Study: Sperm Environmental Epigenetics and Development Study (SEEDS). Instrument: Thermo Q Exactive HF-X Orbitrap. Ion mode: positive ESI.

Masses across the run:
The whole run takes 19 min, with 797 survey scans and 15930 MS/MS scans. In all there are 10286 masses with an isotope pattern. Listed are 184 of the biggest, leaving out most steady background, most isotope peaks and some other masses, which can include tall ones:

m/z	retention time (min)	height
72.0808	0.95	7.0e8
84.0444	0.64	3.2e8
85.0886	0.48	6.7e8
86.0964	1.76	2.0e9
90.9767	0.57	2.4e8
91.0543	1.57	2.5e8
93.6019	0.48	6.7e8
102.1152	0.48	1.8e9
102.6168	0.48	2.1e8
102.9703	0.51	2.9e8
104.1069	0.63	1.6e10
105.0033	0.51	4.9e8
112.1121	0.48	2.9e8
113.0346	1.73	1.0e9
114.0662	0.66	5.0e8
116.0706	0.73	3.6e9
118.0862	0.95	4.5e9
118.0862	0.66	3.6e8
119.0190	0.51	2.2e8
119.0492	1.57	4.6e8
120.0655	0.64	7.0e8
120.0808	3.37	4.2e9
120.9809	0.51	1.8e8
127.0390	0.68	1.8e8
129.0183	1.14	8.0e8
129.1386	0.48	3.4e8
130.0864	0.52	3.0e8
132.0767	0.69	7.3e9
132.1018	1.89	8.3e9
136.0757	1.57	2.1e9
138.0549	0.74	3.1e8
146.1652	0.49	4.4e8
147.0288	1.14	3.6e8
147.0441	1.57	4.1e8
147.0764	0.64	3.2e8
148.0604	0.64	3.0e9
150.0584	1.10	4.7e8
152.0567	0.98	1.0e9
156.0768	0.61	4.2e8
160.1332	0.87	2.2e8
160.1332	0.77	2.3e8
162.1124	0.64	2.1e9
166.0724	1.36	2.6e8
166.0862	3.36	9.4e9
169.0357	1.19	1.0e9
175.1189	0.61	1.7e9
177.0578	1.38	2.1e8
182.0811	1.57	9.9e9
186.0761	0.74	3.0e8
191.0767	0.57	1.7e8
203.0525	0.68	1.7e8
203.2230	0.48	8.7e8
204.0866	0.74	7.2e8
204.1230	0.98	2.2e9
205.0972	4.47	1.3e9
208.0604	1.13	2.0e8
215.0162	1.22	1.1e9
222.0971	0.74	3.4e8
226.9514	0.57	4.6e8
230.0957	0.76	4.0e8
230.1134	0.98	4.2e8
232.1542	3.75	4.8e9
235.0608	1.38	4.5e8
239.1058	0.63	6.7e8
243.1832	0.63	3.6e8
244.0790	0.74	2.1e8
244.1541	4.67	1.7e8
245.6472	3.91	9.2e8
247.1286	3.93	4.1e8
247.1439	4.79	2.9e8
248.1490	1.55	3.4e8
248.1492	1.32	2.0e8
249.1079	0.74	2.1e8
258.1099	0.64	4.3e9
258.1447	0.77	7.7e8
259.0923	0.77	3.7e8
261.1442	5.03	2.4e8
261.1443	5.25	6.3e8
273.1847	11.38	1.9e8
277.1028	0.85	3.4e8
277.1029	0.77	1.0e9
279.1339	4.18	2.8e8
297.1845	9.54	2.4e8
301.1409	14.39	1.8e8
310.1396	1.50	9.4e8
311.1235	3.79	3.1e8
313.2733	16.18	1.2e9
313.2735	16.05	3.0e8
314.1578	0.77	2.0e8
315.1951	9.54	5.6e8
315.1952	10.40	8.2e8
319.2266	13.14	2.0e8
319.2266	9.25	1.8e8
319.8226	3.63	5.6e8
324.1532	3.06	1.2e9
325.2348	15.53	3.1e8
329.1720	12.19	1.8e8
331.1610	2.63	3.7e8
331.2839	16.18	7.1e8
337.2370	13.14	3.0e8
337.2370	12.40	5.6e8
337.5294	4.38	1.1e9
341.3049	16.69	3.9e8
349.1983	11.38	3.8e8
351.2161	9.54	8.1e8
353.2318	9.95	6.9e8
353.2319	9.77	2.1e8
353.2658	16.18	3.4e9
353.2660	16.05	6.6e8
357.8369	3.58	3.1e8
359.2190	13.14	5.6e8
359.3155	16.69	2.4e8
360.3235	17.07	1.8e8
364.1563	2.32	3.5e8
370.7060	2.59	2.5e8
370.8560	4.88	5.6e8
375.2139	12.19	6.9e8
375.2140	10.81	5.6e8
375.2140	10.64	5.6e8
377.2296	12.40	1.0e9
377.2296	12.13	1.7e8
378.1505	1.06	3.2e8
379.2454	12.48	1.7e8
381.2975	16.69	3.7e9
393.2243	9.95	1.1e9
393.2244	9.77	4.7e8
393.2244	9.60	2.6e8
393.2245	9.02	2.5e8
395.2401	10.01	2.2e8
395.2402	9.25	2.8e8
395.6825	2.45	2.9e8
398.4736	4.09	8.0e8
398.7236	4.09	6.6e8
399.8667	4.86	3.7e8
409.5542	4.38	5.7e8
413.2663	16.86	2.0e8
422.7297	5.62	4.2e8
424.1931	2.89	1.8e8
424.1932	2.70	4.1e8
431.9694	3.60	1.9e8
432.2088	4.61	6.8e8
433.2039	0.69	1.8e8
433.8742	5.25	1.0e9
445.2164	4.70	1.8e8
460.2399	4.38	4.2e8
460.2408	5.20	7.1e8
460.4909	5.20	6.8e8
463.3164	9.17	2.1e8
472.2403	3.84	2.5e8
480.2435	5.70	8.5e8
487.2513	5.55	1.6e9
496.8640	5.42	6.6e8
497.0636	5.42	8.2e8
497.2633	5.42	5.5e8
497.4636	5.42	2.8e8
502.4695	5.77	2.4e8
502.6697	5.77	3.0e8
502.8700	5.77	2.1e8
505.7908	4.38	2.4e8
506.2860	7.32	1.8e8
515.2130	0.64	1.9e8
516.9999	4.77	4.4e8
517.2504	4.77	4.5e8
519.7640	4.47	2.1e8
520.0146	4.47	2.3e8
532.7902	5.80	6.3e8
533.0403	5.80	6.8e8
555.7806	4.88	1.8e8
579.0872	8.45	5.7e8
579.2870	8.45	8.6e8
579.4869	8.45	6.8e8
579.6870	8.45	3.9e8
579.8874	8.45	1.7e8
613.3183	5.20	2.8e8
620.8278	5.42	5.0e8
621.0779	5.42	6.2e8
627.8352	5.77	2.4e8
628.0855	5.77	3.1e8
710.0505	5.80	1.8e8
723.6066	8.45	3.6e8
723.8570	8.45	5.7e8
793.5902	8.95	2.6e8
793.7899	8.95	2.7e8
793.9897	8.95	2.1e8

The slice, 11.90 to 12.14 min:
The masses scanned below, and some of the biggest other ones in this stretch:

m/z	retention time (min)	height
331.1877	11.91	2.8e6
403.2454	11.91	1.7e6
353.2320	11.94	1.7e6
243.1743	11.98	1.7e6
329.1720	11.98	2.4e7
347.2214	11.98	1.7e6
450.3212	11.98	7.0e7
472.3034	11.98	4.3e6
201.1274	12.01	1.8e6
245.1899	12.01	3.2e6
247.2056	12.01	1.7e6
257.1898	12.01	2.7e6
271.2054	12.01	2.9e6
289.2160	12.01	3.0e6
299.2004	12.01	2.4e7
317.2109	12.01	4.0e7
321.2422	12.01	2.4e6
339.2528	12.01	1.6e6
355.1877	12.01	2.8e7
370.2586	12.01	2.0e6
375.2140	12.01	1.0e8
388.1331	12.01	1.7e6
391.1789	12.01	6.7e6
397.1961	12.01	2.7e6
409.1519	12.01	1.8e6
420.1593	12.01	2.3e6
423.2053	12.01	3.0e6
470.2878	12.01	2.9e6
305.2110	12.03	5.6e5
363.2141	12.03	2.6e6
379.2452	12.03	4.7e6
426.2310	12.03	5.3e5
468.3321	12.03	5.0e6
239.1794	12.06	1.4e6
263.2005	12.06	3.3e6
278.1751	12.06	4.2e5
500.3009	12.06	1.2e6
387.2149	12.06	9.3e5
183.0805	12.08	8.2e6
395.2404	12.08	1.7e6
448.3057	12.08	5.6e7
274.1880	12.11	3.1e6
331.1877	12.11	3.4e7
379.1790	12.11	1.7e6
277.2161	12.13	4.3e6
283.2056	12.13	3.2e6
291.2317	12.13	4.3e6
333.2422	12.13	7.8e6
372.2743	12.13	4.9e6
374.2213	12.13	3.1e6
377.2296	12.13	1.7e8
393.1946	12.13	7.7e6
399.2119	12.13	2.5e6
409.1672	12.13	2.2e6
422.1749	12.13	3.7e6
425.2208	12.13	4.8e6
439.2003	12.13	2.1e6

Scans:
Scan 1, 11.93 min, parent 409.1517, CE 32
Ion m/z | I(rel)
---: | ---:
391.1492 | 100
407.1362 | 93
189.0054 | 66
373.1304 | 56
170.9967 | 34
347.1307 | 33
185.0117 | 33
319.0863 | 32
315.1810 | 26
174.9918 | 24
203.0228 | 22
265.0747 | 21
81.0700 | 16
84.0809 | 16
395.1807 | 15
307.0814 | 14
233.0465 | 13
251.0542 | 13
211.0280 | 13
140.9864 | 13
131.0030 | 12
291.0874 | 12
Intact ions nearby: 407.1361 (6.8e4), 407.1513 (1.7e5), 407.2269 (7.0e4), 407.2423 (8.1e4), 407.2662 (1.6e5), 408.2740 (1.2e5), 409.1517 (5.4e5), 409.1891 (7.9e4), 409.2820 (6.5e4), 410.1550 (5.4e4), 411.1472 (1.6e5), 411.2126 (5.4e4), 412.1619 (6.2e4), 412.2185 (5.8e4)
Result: Losses from the precursor: 2 H2O to 373.1304. By mass alone: 84.0809 C5H10N+, 81.0700 C6H9+. Commonly read as 84.0809 (lysine or pipecolate immonium), though other structures fit.

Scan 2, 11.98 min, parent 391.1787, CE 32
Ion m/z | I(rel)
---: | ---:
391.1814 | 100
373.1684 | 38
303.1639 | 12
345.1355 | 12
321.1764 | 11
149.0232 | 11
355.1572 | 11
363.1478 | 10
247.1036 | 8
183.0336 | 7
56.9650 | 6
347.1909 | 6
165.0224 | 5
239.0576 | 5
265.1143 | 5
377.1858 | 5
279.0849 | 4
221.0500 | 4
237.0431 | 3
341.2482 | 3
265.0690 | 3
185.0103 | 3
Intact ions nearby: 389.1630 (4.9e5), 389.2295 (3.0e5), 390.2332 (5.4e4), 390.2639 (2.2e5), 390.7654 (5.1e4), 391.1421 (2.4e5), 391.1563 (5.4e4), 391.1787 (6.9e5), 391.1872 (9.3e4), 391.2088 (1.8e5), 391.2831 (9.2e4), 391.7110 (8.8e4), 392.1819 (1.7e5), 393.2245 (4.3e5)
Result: Likely metal adduct ion. The spectrum may be mixed.

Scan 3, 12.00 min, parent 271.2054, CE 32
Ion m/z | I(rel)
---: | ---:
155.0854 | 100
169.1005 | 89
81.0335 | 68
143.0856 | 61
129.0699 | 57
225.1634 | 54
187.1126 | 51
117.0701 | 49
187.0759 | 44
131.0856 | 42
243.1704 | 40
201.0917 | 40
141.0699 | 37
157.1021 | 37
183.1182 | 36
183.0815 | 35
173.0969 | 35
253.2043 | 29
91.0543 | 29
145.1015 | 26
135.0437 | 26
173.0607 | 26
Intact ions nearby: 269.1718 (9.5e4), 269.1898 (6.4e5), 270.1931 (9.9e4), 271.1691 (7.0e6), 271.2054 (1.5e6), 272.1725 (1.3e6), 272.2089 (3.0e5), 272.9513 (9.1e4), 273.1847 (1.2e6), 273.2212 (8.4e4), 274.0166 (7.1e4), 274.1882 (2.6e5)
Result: Losses from the precursor: C2H6O to 225.1634. By mass alone: 155.0854 C12H11+, 145.1015 C11H13+, 143.0856 C11H11+, 141.0699 C11H9+, 131.0856 C10H11+, 129.0699 C10H9+, 117.0701 C9H9+, 91.0543 C7H7+, 81.0335 C5H5O+. Commonly read as 91.0543 (benzyl or tropylium), though other structures fit. The spectrum may be mixed.

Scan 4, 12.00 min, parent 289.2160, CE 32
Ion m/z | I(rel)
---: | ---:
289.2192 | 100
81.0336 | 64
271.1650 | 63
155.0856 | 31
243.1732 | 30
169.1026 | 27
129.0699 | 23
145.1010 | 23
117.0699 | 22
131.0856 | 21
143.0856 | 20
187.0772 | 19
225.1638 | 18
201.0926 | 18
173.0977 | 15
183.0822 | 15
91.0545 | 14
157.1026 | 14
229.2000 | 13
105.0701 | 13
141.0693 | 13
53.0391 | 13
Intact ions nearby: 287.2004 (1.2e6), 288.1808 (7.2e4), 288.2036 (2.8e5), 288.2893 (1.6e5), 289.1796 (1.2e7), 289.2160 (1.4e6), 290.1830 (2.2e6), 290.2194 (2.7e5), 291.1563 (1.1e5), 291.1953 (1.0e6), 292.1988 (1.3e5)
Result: Losses from the precursor: C2H6O to 243.1732. By mass alone: 145.1010 C11H13+, 143.0856 C11H11+, 131.0856 C10H11+, 129.0699 C10H9+, 117.0699 C9H9+, 105.0701 C8H9+, 91.0545 C7H7+, 81.0336 C5H5O+, 53.0391 C4H5+. Commonly read as 91.0545 (benzyl or tropylium), though other structures fit. The spectrum may be mixed.

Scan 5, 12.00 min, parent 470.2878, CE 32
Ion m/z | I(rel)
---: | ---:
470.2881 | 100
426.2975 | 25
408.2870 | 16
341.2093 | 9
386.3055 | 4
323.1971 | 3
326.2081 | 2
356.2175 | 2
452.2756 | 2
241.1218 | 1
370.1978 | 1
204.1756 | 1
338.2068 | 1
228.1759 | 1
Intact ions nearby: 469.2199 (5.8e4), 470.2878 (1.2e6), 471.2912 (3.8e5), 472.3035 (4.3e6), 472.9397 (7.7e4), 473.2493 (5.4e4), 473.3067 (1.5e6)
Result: Best ion formula, uncertain: C26H41NNaO5+.
Peak assignments: 241.1218 C16H17O2+ | 326.2081 C19H29NNaO2+ loss of C7H12O3 | 341.2093 C20H30NaO3+ loss of C6H11NO2 | 386.3055 C25H40NO2+ loss of CHNaO3 | 408.2870 C25H39NNaO2+ loss of CH2O3 | 426.2975 C25H41NNaO3+ loss of CO2 | 470.2881 precursor

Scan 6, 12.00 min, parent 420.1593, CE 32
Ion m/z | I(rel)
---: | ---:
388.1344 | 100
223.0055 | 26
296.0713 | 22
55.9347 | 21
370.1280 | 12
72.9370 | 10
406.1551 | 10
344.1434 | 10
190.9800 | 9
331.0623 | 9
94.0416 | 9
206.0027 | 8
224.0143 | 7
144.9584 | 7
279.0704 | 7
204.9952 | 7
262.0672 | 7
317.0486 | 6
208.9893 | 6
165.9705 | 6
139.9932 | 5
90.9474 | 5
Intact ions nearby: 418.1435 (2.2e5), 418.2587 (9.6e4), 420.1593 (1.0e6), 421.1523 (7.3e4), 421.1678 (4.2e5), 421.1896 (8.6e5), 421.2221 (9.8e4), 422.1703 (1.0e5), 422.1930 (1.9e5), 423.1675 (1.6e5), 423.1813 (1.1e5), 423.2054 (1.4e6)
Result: Probably not a sample metabolite as such: iron adduct ion, FeC18H35NO4Cl+.

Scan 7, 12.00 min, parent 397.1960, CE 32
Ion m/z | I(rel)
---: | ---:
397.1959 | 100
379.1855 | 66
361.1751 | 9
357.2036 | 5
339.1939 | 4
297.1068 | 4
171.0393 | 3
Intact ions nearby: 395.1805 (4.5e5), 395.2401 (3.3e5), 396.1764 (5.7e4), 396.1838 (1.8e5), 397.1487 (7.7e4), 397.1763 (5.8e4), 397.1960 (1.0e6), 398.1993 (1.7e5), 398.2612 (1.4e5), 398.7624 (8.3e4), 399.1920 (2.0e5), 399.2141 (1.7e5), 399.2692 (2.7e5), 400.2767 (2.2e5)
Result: Losses from the precursor: H2O to 379.1855, 2 H2O to 361.1751.

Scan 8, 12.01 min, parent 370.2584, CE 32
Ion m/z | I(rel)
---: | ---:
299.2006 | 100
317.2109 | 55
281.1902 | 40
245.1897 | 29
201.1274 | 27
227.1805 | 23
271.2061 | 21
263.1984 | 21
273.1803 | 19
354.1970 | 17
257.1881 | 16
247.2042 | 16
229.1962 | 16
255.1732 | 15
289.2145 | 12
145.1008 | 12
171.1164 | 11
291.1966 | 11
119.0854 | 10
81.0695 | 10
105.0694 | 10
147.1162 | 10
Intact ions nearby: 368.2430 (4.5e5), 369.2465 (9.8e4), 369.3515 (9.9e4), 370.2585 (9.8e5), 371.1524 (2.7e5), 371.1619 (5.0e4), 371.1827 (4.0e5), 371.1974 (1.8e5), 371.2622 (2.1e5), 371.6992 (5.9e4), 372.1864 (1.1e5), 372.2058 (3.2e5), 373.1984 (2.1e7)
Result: [M+NH4]+ of C20H32O5; probably Prostaglandin E2, CCCCCC(O)C=CC1C(O)CC(=O)C1CC=CCCCC(=O)O or a near isomer. Class: Fatty Acyls.
Structure candidates for C20H32O5 [M+NH4]+, most likely first: Prostaglandin E2, CCCCCC(O)C=CC1C(O)CC(=O)C1CC=CCCCC(=O)O 0.49 | CCCCCC=CCC1C(=O)CC(O)C1C=CC(O)CCCC(=O)O 0.09 | other 0.42
Peak assignments: 81.0695 C6H9+ | 105.0694 C8H9+ | 119.0854 C9H11+ | 145.1008 C11H13+ | 147.1162 C11H15+ | 171.1164 C13H15+ | 201.1274 C14H17O+ | 227.1805 C17H23+ | 229.1962 C17H25+ | 245.1897 C17H25O+ | 271.2061 C19H27O+ | 281.1902 C20H25O+ | 291.1966 C18H27O3+ | 299.2006 C20H27O2+ | 317.2109 C20H29O3+ loss of 2 H2O + NH3

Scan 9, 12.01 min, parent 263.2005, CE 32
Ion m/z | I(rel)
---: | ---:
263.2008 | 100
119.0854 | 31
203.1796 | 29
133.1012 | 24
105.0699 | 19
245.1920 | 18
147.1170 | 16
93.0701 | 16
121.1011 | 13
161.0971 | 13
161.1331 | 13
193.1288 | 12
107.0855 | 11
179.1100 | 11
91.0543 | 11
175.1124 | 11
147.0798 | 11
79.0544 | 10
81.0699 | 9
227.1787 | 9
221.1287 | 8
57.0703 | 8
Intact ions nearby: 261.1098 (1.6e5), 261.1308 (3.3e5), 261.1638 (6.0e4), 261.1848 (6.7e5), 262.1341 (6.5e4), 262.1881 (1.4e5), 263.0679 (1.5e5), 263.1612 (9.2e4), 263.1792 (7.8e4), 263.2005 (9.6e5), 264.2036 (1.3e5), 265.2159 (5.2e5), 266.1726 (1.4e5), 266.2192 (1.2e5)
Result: Ion formula C17H27O2+; adduct and structure open.
Peak assignments: 57.0703 C4H9+ | 79.0544 C6H7+ loss of C11H20O2 | 81.0699 C6H9+ loss of C11H18O2 | 91.0543 C7H7+ loss of C10H20O2 | 93.0701 C7H9+ loss of C10H18O2 | 105.0699 C8H9+ loss of C9H18O2 | 107.0855 C8H11+ loss of C9H16O2 | 119.0854 C9H11+ loss of C8H16O2 | 121.1011 C9H13+ loss of C8H14O2 | 133.1012 C10H13+ loss of C7H14O2 | 147.0798 C10H11O+ loss of C7H16O | 147.1170 C11H15+ loss of C6H12O2 | 161.0971 C11H13O+ loss of C6H14O | 161.1331 C12H17+ loss of C5H10O2 | 175.1124 C12H15O+ loss of C5H12O | 203.1796 C15H23+ loss of C2H4O2 | 227.1787 C17H23+ loss of 2 H2O | 263.2008 precursor

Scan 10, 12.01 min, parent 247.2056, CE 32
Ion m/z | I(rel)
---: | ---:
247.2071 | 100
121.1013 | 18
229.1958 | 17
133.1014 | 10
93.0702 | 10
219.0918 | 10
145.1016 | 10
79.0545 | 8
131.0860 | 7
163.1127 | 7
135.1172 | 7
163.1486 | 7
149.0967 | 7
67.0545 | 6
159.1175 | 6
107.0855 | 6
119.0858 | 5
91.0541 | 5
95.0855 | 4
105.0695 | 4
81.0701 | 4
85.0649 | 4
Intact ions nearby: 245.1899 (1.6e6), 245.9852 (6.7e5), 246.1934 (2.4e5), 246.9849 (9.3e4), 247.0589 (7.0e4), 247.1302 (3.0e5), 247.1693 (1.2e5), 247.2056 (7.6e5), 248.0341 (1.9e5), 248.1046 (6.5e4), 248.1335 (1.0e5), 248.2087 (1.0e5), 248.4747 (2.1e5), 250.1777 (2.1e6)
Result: Ion formula C17H27O+; adduct and structure open.
Peak assignments: 67.0545 C5H7+ loss of C12H20O | 79.0545 C6H7+ loss of C11H20O | 81.0701 C6H9+ loss of C11H18O | 85.0649 C5H9O+ loss of C12H18 | 91.0541 C7H7+ loss of C10H20O | 93.0702 C7H9+ loss of C10H18O | 95.0855 C7H11+ loss of C10H16O | 105.0695 C8H9+ loss of C9H18O | 107.0855 C8H11+ loss of C9H16O | 119.0858 C9H11+ loss of C8H16O | 121.1013 C9H13+ loss of C8H14O | 131.0860 C10H11+ loss of C7H16O | 133.1014 C10H13+ loss of C7H14O | 135.1172 C10H15+ loss of C7H12O | 145.1016 C11H13+ loss of C6H14O | 149.0967 C10H13O+ loss of C7H14 | 159.1175 C12H15+ loss of C5H12O | 163.1127 C11H15O+ loss of C6H12 | 163.1486 C12H19+ loss of C5H8O | 229.1958 C17H25+ loss of H2O | 247.2071 precursor

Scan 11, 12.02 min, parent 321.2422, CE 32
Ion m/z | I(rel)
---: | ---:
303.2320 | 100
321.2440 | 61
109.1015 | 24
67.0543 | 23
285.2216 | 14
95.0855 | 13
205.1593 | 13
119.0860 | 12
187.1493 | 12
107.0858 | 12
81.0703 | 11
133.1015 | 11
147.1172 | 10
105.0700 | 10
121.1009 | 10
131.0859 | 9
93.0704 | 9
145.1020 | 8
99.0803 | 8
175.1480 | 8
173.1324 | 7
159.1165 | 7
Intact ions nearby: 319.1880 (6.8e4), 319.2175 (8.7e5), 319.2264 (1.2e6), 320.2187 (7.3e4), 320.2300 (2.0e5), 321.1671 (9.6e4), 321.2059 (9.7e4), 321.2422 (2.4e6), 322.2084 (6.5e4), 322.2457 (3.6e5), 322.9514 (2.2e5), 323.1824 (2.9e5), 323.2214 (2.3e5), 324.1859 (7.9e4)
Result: Ion formula C20H33O3+; adduct and structure open.
Peak assignments: 67.0543 C5H7+ | 81.0703 C6H9+ | 93.0704 C7H9+ | 95.0855 C7H11+ | 99.0803 C6H11O+ | 105.0700 C8H9+ | 107.0858 C8H11+ | 109.1015 C8H13+ | 119.0860 C9H11+ | 121.1009 C9H13+ | 131.0859 C10H11+ loss of C10H22O3 | 133.1015 C10H13+ loss of C10H20O3 | 145.1020 C11H13+ loss of C9H20O3 | 147.1172 C11H15+ loss of C9H18O3 | 159.1165 C12H15+ loss of C8H18O3 | 173.1324 C13H17+ loss of C7H16O3 | 175.1480 C13H19+ loss of C7H14O3 | 205.1593 C14H21O+ loss of C6H12O2 | 285.2216 C20H29O+ loss of 2 H2O | 303.2320 C20H31O2+ loss of H2O | 321.2440 precursor

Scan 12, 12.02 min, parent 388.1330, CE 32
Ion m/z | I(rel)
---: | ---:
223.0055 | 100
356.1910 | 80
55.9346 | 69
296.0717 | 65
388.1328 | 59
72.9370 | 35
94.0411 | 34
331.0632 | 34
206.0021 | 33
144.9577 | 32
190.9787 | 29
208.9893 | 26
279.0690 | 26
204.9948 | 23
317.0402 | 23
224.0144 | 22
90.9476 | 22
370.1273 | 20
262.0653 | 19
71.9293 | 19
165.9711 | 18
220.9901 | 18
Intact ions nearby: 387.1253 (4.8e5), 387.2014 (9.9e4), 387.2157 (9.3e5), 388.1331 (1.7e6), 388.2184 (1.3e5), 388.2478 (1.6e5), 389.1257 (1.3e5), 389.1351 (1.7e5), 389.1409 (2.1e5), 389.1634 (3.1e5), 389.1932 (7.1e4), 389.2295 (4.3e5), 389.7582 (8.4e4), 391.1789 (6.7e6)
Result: Probably not a sample metabolite as such: iron adduct ion, FeC17H31NO3Cl+.

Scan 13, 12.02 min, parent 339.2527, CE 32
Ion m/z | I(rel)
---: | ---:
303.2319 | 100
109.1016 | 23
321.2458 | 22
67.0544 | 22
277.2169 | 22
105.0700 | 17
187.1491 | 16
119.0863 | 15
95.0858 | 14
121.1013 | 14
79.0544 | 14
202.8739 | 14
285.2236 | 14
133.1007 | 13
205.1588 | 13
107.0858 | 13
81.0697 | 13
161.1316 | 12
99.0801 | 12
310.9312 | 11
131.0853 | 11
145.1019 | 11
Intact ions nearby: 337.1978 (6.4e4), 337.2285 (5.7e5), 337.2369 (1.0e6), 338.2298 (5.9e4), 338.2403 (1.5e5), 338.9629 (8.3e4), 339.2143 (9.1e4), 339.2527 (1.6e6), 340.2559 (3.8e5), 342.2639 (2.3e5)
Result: Ion formula C20H35O4+; adduct and structure open.
Peak assignments: 67.0544 C5H7+ | 79.0544 C6H7+ | 81.0697 C6H9+ | 95.0858 C7H11+ | 99.0801 C6H11O+ | 105.0700 C8H9+ | 107.0858 C8H11+ | 109.1016 C8H13+ | 119.0863 C9H11+ | 121.1013 C9H13+ | 131.0853 C10H11+ | 133.1007 C10H13+ | 145.1019 C11H13+ | 161.1316 C12H17+ loss of C8H18O4 | 205.1588 C14H21O+ loss of C6H14O3 | 277.2169 C18H29O2+ loss of C2H6O2 | 303.2319 C20H31O2+ loss of 2 H2O

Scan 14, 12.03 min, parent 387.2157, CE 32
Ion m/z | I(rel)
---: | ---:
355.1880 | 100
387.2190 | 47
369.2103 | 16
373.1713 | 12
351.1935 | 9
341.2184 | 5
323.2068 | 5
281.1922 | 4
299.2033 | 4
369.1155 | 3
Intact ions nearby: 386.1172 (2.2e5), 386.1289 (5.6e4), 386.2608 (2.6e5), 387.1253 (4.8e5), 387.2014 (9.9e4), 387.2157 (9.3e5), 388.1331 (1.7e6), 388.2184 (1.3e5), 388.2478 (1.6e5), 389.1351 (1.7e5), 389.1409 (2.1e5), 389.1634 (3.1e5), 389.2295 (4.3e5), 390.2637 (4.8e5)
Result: Likely formula C21H32O5 ([M+Na]+, ion C21H32NaO5+). A better scan would help confirm this.
Structure candidates for C21H32O5 [M+Na]+, most likely first: Hericenol D, COCc1c(CO)cc(OC)c(CC=C(C)CC=CC(C)(C)OC)c1O 0.10 | COC(C)(C)C(O)CCC(C)C1CCC(C)c2c(O)cc(C(=O)O)cc21 0.05 | COCc1c(CO)cc(OC)c(CC=C(C)CC(C=C(C)C)OC)c1O 0.03 | other 0.82
Peak assignments: 355.1880 C20H28NaO4+ loss of CH4O | 387.2190 precursor

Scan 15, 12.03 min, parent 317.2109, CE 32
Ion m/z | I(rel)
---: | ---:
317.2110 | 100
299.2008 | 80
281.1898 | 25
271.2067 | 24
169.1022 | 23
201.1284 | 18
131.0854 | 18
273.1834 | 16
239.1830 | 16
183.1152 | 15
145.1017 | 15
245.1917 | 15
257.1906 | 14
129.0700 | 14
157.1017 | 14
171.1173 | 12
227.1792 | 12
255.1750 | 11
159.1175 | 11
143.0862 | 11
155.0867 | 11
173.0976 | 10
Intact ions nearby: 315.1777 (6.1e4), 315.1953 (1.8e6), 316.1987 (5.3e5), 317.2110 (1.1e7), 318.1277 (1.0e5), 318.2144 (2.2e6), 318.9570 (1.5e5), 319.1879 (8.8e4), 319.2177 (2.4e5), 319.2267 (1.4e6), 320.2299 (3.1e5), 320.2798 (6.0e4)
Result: Ion formula C20H29O3+; adduct and structure open.
Peak assignments: 129.0700 C10H9+ loss of C10H20O3 | 131.0854 C10H11+ loss of C10H18O3 | 143.0862 C11H11+ loss of C9H18O3 | 145.1017 C11H13+ loss of C9H16O3 | 157.1017 C12H13+ loss of C8H16O3 | 159.1175 C12H15+ loss of C8H14O3 | 169.1022 C13H13+ loss of C7H16O3 | 171.1173 C13H15+ loss of C7H14O3 | 201.1284 C14H17O+ loss of C6H12O2 | 227.1792 C17H23+ loss of C3H6O3 | 255.1750 C18H23O+ loss of C2H6O2 | 257.1906 C18H25O+ loss of C2H4O2 | 271.2067 C19H27O+ loss of CH2O2 | 281.1898 C20H25O+ loss of 2 H2O | 299.2008 C20H27O2+ loss of H2O | 317.2110 precursor

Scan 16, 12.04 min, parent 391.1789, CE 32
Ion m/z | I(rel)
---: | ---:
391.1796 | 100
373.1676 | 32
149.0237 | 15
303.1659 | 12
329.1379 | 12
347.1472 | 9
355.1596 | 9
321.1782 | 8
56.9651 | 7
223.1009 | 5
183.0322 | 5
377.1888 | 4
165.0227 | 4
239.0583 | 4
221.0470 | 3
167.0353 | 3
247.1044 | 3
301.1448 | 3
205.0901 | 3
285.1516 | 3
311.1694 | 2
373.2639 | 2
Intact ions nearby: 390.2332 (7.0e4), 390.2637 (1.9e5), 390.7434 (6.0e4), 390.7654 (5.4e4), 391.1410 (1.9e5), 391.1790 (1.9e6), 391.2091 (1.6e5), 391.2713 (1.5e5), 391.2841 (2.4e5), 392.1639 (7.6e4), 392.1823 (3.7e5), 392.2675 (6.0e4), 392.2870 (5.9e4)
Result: Losses from the precursor: H2O to 373.1676.

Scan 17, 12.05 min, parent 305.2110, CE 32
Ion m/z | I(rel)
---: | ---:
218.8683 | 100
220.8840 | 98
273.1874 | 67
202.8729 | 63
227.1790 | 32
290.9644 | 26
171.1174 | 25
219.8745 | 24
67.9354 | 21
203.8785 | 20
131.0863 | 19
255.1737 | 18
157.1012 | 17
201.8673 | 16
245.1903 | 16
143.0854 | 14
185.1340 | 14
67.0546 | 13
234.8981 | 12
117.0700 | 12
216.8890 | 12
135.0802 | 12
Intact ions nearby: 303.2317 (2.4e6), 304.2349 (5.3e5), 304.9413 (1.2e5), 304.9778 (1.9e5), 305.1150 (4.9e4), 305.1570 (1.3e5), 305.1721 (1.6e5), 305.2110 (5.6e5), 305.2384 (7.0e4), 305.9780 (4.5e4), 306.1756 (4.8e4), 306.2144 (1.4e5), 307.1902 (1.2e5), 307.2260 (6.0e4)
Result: Ion formula C19H29O3+; adduct and structure open. This ion alone may not settle the call. The spectrum may be mixed.

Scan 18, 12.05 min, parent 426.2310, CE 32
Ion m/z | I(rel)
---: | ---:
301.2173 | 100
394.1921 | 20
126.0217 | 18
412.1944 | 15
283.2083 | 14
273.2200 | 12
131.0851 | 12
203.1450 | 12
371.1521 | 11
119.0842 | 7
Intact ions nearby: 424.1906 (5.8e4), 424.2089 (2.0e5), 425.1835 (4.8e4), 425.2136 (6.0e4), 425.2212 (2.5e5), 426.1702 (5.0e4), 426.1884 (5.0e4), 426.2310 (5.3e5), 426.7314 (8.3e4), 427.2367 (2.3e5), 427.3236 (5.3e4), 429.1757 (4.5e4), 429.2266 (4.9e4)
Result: Ion formula C22H36NO5S+; adduct and structure open.
Peak assignments: 126.0217 C2H8NO3S+ | 131.0851 C10H11+ | 283.2083 C17H31OS+ loss of C5H5NO4 | 301.2173 C20H29O2+ loss of C2H7NO3S

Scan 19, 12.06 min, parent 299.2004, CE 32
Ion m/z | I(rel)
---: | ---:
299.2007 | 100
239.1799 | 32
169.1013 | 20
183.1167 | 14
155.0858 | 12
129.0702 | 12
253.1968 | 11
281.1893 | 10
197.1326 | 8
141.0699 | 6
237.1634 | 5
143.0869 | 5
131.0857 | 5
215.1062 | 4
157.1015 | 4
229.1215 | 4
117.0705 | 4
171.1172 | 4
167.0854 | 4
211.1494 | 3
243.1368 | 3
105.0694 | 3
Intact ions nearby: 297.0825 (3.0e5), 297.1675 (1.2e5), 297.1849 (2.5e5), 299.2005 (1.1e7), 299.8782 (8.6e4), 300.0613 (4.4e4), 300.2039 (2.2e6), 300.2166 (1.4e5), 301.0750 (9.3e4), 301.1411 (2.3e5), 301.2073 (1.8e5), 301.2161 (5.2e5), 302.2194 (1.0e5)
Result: Ion formula C20H27O2+; adduct and structure open.
Peak assignments: 105.0694 C8H9+ loss of C12H18O2 | 117.0705 C9H9+ loss of C11H18O2 | 129.0702 C10H9+ loss of C10H18O2 | 131.0857 C10H11+ loss of C10H16O2 | 141.0699 C11H9+ loss of C9H18O2 | 155.0858 C12H11+ loss of C8H16O2 | 157.1015 C12H13+ loss of C8H14O2 | 167.0854 C13H11+ loss of C7H16O2 | 169.1013 C13H13+ loss of C7H14O2 | 171.1172 C13H15+ loss of C7H12O2 | 183.1167 C14H15+ loss of C6H12O2 | 197.1326 C15H17+ loss of C5H10O2 | 215.1062 C14H15O2+ loss of C6H12 | 229.1215 C15H17O2+ loss of C5H10 | 237.1634 C18H21+ loss of C2H6O2 | 239.1799 C18H23+ loss of C2H4O2 | 281.1893 C20H25O+ loss of H2O | 299.2007 precursor

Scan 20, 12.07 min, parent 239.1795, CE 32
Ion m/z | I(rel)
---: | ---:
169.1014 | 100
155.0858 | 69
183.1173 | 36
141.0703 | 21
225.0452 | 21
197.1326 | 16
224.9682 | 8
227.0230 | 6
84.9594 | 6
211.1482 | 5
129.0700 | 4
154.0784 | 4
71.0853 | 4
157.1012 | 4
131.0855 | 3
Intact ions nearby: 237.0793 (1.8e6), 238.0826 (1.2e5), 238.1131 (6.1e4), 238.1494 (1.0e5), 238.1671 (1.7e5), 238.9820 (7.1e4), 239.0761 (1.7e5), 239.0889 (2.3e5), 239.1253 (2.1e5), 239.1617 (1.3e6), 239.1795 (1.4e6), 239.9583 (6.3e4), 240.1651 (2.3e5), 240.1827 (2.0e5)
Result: Losses from the precursor: C4H8 to 183.1173. Formula candidates: C18H23+, score 0.91. Assuming C18H23+: assigned product ions: 211.1482 C16H19+, 197.1326 C15H17+, 183.1173 C14H15+, 169.1014 C13H13+, 155.0858 C12H11+, 141.0703 C11H9+, 129.0700 C10H9+. The spectrum may be mixed.

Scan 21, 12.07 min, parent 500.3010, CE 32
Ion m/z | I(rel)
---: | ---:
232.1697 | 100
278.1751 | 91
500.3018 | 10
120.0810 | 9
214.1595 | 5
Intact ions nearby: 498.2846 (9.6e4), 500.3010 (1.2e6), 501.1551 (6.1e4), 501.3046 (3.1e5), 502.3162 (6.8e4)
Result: Ion formula C29H42NO6+; adduct and structure open. A better scan would help confirm this.
Peak assignments: 120.0810 C8H10N+ | 214.1595 C15H20N+ | 232.1697 C15H22NO+ | 278.1751 C16H24NO3+ | 500.3018 precursor

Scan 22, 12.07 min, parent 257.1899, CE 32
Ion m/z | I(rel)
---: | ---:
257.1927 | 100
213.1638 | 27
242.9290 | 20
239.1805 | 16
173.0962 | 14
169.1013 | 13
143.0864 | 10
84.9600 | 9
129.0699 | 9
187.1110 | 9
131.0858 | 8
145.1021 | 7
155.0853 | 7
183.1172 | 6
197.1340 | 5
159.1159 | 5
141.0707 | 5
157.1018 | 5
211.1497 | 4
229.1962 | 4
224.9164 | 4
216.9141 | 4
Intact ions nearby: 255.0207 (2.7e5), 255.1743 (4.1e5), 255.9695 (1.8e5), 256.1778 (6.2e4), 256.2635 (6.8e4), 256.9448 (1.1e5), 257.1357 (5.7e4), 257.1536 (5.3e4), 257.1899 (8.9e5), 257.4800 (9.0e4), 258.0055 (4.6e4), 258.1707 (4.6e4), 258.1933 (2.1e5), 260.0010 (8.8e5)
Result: Losses from the precursor: H2O to 239.1805, CO to 229.1962. By mass alone: 169.1013 C13H13+, 157.1018 C12H13+, 155.0853 C12H11+, 131.0858 C10H11+, 129.0699 C10H9+.

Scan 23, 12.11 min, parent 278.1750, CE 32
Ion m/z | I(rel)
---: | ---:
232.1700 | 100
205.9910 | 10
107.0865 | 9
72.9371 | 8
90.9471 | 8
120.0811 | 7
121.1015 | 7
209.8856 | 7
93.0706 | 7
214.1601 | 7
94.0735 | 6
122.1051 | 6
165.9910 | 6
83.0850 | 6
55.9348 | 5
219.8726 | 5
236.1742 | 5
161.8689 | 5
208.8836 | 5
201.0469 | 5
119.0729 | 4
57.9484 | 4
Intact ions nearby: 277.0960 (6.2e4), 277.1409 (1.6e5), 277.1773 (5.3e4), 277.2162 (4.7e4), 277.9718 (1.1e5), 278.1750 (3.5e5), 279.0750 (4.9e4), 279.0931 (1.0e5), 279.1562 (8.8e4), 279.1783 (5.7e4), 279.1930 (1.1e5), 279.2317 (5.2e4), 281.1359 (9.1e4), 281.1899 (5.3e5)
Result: Elutes with scan 21, whose fragments include this mass, so it may be a piece broken off in the ion source. From this scan alone: Likely formula C16H23NO3 ([M+H]+, ion C16H24NO3+).
Peak assignments: 83.0850 C6H11+ loss of C10H13NO3 | 93.0706 C7H9+ loss of C9H15NO3 | 107.0865 C8H11+ loss of C8H13NO3 | 120.0811 C8H10N+ loss of C8H14O3 | 121.1015 C9H13+ loss of C7H11NO3 | 214.1601 C15H20N+ loss of CH2O2 + H2O | 232.1700 C15H22NO+ loss of CH2O2

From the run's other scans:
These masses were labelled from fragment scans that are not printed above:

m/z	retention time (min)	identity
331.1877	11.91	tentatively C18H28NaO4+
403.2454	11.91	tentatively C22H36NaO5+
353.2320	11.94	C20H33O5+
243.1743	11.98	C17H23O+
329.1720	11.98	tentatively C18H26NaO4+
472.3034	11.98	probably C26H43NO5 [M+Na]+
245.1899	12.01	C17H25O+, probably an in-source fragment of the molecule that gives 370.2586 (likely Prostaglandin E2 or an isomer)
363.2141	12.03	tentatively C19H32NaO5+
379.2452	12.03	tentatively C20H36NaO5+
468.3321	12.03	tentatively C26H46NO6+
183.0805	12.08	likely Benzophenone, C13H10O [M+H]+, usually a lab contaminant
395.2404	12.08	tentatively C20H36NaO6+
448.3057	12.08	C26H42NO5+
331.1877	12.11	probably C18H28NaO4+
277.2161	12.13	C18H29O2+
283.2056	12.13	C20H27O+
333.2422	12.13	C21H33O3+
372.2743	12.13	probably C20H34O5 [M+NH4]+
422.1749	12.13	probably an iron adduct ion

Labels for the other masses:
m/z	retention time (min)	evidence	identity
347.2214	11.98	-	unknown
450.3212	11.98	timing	probably [M+H]+ of the molecule that gives 472.3034 (C26H43NO5)
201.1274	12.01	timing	probably an in-source fragment of the molecule that gives 370.2586 (likely Prostaglandin E2 or an isomer)
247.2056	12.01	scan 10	C17H27O+
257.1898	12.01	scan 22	unknown
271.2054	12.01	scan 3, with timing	probably an in-source fragment of the molecule that gives 370.2586 (likely Prostaglandin E2 or an isomer)
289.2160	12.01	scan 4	unknown
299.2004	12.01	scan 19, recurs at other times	C20H27O2+ (perhaps background, or a peak's tail)
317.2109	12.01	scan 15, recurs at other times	C20H29O3+ (perhaps background, or a peak's tail)
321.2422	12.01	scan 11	C20H33O3+
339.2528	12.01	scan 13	C20H35O4+
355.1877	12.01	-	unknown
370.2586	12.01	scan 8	likely Prostaglandin E2 or an isomer, C20H32O5 [M+NH4]+
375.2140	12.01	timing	probably [M+Na]+ of the molecule that gives 370.2586 (likely Prostaglandin E2 or an isomer)
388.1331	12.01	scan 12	probably an iron adduct ion
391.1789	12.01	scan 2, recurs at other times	probably a metal adduct ion (perhaps background, or a peak's tail)
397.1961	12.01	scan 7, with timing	probably [M+2Na-H]+ of the molecule that gives 370.2586 (likely Prostaglandin E2 or an isomer)
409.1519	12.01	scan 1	unknown
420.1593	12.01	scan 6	probably an iron adduct ion
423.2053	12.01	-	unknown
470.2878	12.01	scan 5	tentatively C26H41NNaO5+
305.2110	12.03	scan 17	probably C19H29O3+ (the spectrum may be mixed)
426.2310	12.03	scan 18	C22H36NO5S+
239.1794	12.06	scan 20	unknown
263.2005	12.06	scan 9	C17H27O2+
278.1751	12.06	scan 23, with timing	C16H24NO3+, probably an in-source fragment of the molecule that gives 500.3009 (C29H42NO6+)
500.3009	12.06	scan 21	probably C29H42NO6+
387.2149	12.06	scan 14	probably C21H32O5 [M+Na]+
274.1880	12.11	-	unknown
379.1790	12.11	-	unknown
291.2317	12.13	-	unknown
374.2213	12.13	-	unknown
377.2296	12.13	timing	probably [M+Na]+ of the molecule that gives 372.2743 (C20H34O5)
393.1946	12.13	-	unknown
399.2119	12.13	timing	probably [M+2Na-H]+ of the molecule that gives 372.2743 (C20H34O5)
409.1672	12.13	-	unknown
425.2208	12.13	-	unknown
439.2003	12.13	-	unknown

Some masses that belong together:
- At 11.98 min, 2 masses probably come from one molecule, C26H43NO5: 472.3034 [M+Na]+ and 450.3212 [M+H]+.
- At 12.01 min, 6 masses probably come from one molecule, likely Prostaglandin E2 or an isomer (C20H32O5): 370.2586 [M+NH4]+, 375.2140 [M+Na]+, 397.1961 [M+2Na-H]+, 201.1274 fragment, 245.1899 fragment and 271.2054 fragment.
- At 12.13 min, 3 masses probably come from one molecule, C20H34O5: 372.2743 [M+NH4]+, 377.2296 [M+Na]+ and 399.2119 [M+2Na-H]+.